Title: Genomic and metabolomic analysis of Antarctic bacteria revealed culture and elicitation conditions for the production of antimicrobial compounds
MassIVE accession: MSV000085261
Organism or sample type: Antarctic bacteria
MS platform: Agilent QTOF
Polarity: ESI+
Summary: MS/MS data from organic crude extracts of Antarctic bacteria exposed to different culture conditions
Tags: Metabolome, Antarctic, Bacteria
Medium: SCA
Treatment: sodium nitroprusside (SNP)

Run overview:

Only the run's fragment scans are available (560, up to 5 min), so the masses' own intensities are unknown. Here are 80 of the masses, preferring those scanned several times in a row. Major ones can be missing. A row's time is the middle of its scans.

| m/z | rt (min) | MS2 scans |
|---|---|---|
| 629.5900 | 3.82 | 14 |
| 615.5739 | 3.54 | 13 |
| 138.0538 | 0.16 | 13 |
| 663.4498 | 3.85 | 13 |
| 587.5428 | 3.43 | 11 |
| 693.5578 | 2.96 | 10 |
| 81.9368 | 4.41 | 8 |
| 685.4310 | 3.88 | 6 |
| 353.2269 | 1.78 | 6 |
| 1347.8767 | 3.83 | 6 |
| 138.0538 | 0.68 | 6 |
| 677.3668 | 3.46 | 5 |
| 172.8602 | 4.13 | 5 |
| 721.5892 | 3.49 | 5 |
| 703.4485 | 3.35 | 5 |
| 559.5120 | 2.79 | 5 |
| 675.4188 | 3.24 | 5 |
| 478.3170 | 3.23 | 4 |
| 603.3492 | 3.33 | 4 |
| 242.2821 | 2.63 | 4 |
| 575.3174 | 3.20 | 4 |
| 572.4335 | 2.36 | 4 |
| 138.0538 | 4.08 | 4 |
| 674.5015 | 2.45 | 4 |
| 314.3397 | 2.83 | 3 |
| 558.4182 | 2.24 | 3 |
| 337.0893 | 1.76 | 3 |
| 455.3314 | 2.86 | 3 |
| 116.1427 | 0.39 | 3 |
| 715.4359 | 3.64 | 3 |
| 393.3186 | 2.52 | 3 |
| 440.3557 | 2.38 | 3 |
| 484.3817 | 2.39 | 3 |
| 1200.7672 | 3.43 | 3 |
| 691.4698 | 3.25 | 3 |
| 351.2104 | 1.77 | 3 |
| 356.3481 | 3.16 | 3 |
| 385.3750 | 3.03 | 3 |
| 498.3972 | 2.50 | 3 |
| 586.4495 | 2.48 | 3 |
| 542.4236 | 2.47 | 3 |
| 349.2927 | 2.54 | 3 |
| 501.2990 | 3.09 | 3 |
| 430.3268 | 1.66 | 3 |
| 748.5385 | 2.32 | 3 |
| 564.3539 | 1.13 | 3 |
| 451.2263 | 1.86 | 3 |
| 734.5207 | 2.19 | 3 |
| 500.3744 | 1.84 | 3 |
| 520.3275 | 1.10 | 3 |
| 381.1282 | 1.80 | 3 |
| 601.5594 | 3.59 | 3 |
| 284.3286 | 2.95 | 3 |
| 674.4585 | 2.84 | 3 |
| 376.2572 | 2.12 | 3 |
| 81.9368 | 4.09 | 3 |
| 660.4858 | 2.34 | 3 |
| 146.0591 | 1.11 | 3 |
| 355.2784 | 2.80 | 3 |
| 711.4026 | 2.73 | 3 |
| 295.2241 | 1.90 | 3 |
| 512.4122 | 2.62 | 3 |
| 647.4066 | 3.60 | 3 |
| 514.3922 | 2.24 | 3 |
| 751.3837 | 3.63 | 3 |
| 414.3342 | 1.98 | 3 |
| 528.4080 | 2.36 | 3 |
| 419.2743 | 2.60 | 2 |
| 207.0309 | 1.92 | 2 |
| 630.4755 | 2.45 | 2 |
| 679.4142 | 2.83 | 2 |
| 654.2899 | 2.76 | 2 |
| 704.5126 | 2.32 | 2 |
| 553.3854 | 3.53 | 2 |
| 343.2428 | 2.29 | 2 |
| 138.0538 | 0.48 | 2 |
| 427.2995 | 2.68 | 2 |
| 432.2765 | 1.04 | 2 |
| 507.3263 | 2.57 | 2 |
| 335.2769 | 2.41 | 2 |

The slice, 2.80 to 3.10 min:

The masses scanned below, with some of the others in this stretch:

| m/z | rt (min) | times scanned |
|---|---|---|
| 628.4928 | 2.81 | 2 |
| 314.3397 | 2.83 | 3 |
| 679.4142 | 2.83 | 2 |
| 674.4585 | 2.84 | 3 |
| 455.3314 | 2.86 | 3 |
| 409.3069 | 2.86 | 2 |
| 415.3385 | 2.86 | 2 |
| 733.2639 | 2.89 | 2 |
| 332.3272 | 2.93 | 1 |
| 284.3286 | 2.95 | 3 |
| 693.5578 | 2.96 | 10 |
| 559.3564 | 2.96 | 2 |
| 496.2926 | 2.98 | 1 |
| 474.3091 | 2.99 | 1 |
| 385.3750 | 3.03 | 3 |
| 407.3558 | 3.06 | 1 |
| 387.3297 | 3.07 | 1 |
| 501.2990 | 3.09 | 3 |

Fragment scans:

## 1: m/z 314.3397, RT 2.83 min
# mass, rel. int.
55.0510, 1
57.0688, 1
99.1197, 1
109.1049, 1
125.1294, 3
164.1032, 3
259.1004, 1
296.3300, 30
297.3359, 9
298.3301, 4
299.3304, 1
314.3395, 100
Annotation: A weak lead: SPB 20:0;O, C20H43NO, [M+H]+. This scan alone may not settle the call.
Annotated peaks:
- 314.3395 C20H44NO+ precursor
- 296.3300 C20H42N+ loss of H2O
- 57.0688 C4H9+

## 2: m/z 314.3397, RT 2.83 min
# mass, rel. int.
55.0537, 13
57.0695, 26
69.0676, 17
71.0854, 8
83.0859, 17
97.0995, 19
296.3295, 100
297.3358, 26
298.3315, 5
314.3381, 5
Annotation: A weak lead: SPB 20:0;O, C20H43NO, [M+H]+.
Annotated peaks:
- 314.3381 C20H44NO+ precursor
- 296.3295 C20H42N+ loss of H2O
- 97.0995 C7H13+
- 83.0859 C6H11+
- 71.0854 C5H11+
- 57.0695 C4H9+
- 55.0537 C4H7+

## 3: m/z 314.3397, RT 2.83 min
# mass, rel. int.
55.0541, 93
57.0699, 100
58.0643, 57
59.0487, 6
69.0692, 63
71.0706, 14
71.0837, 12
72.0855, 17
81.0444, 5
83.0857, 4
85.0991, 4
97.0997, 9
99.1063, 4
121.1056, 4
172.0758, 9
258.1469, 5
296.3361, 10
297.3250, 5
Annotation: A weak lead: SPB 20:0;O, C20H43NO, [M+H]+.
Annotated peaks:
- 97.0997 C7H13+
- 71.0837 C5H11+
- 69.0692 C5H9+
- 59.0487 C3H7O+
- 58.0643 C3H8N+
- 57.0699 C4H9+
- 55.0541 C4H7+

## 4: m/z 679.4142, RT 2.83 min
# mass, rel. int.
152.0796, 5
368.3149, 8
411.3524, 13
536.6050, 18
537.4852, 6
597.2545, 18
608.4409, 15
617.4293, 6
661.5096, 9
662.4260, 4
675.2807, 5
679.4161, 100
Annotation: Best ion formula, uncertain: C39H60NaO8+. This ion alone may not settle the call.

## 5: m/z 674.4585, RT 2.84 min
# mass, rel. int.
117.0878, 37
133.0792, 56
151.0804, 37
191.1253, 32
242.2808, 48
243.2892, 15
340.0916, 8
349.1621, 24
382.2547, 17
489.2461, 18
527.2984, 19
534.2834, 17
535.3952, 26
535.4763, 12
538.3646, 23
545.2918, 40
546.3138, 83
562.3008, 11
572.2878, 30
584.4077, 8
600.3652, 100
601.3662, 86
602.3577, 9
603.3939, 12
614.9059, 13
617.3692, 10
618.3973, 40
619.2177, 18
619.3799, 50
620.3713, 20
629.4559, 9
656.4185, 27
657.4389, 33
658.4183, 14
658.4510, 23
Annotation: Best ion formula, uncertain: C39H64NO8+. This scan alone may not settle the call.

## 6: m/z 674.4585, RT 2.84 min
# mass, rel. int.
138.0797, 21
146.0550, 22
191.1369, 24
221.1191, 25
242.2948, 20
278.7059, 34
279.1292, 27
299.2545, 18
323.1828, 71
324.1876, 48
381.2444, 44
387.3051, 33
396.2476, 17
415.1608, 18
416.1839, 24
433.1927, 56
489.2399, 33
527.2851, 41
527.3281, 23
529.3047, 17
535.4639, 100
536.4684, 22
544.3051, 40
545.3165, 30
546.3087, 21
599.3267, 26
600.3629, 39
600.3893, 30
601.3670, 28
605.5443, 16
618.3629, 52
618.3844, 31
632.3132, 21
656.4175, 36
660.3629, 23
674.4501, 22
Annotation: Best ion formula, uncertain: C39H64NO8+. This scan alone may not settle the call.

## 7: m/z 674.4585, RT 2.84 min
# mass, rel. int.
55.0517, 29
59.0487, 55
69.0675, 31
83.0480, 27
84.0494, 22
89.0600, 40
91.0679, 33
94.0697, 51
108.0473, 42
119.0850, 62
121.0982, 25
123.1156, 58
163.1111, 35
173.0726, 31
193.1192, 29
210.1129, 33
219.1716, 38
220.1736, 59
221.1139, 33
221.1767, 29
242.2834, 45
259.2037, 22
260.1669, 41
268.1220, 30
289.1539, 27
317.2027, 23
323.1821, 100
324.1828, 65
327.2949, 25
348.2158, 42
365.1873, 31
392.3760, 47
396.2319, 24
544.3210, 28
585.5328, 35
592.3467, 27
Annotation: Best ion formula, uncertain: C39H64NO8+. This scan alone may not settle the call.
Annotated peaks:
- 544.3210 C31H46NO7+ loss of C8H18O
- 365.1873 C27H25O+
- 348.2158 C20H30NO4+
- 324.1828 C17H26NO5+
- 323.1821 C18H27O5+
- 259.2037 C18H27O+
- 242.2834 C16H36N+
- 219.1716 C15H23O+
- 210.1129 C11H16NO3+
- 163.1111 C11H15O+
- 123.1156 C9H15+
- 119.0850 C9H11+
- 83.0480 C5H7O+
- 59.0487 C3H7O+

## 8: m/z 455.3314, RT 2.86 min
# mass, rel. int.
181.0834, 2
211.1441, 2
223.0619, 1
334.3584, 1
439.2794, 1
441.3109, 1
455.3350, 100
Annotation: Best ion formula, uncertain: C24H48NaO6+. This scan alone may not settle the call.

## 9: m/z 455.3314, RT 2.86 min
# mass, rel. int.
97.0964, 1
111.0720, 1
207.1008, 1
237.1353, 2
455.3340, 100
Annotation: Best ion formula, uncertain: C24H48NaO6+. This scan alone may not settle the call.

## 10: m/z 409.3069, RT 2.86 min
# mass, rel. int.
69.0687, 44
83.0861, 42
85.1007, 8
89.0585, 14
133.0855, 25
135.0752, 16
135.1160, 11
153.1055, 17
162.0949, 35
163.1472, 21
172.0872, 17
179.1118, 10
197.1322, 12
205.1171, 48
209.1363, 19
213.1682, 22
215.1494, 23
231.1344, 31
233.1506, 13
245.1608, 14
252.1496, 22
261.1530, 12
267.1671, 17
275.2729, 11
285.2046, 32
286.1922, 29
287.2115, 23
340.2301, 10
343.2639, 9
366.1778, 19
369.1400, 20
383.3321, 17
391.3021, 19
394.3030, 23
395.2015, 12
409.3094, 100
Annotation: Low-mass fragments fit 89.0585 C4H9O2+, 85.1007 C6H13+, 83.0861 C6H11+, 69.0687 C5H9+.

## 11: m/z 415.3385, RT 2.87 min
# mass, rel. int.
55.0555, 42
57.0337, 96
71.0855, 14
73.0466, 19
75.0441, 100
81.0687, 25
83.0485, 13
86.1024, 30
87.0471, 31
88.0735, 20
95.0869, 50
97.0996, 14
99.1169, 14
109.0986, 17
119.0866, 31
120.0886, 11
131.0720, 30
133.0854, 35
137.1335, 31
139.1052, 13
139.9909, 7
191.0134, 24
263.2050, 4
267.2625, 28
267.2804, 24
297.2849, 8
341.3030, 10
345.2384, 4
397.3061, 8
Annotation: C24H47O5+; most likely C24H46O5 as [M+H]+. No structure assigned. Likely class: Glycerolipids. This scan alone may not settle the call.
Annotated peaks:
- 341.3030 C21H41O3+ loss of C3H6O2
- 137.1335 C10H17+
- 119.0866 C9H11+
- 99.1169 C7H15+
- 97.0996 C7H13+
- 83.0485 C5H7O+
- 81.0687 C6H9+
- 75.0441 C3H7O2+
- 71.0855 C5H11+
- 57.0337 C3H5O+
- 55.0555 C4H7+

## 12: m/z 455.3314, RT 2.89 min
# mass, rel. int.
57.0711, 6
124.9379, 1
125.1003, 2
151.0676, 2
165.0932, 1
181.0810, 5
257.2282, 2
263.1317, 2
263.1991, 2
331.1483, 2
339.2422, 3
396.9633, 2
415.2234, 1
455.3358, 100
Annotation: Best ion formula, uncertain: C24H48NaO6+. This scan alone may not settle the call.

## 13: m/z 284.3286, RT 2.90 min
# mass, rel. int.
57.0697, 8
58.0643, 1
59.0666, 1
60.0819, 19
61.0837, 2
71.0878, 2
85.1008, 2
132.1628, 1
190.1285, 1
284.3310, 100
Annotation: [M]+ of C19H42N; probably cetrimonium, CCCCCCCCCCCCCCCC[N+](C)(C)C or a near isomer. Likely class: Organonitrogen compounds.
Annotated peaks:
- 284.3310 C19H42N+ precursor
- 85.1008 C6H13+ loss of C13H29N
- 60.0819 C3H10N+
- 58.0643 C3H8N+
- 57.0697 C4H9+

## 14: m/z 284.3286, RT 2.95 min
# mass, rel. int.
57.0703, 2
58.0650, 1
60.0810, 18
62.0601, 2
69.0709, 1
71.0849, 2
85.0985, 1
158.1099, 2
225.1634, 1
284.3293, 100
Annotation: C19H42N+; most likely C19H42N as [M]+. No structure assigned. Likely class: Organonitrogen compounds.
Annotated peaks:
- 284.3293 C19H42N+ precursor
- 71.0849 C5H11+
- 69.0709 C5H9+
- 60.0810 C3H10N+
- 58.0650 C3H8N+
- 57.0703 C4H9+
Possible structures for C19H42N [M]+ (probability):
- cetrimonium, CCCCCCCCCCCCCCCC[N+](C)(C)C 0.17
- none of these 0.83

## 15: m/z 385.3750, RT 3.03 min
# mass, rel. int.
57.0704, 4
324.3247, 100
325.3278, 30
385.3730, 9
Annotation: C23H49N2O2+; most likely C23H48N2O2 as [M+H]+. No structure assigned.
Annotated peaks:
- 385.3730 C23H49N2O2+ precursor
- 324.3247 C21H42NO+ loss of C2H7NO
Possible structures for C23H48N2O2 [M+H]+ (probability):
- N,N-dimethyl-3-(octadecanoylamino)propan-1-amine oxide, CCCCCCCCCCCCCCCCCC(=O)NCCC[N+](C)(C)[O-] 0.21
- none of these 0.79

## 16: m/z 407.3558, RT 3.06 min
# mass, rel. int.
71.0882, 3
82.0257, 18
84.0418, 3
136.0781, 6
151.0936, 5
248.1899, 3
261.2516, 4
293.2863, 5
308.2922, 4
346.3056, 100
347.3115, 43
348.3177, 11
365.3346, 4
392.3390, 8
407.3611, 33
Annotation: Elutes with scan 15, and the two masses fit one molecule, C23H48N2O2, as [M+H]+ there and [M+Na]+ here. That would make the ion C23H48N2NaO2+.
Annotated peaks:
- 407.3611 C23H48N2NaO2+ precursor
- 365.3346 C22H46NaO2+ loss of CH2N2
- 346.3056 C21H41NNaO+ loss of C2H7NO
- 82.0257 C2H5NNaO+

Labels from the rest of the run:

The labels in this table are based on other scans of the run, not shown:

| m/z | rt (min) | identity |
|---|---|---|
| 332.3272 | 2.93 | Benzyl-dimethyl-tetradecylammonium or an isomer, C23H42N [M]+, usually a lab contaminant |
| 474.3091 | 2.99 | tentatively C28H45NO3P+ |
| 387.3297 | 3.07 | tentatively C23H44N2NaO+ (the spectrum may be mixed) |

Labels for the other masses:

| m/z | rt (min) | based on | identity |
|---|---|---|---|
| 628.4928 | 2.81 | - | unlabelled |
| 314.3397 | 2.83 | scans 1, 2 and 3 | tentatively SPB 20:0;O, C20H43NO [M+H]+ |
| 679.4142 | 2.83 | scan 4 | tentatively C39H60NaO8+ |
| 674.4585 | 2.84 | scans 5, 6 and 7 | tentatively C39H64NO8+ |
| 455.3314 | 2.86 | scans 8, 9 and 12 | tentatively C24H48NaO6+ |
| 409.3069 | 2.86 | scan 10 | unlabelled |
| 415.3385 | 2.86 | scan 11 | probably C24H46O5 [M+H]+ |
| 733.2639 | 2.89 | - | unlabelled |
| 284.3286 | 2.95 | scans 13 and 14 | likely cetrimonium or an isomer, C19H42N [M]+, usually a lab contaminant |
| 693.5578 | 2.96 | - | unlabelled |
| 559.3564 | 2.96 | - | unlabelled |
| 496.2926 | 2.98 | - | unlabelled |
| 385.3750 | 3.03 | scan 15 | probably C23H48N2O2 [M+H]+ |
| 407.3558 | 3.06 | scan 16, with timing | probably [M+Na]+ of the molecule that gives 385.3750 (C23H48N2O2) |
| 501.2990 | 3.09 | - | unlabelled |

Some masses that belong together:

- At 3.03 min, 2 masses probably come from one molecule, C23H48N2O2: 385.3750 [M+H]+ and 407.3558 [M+Na]+.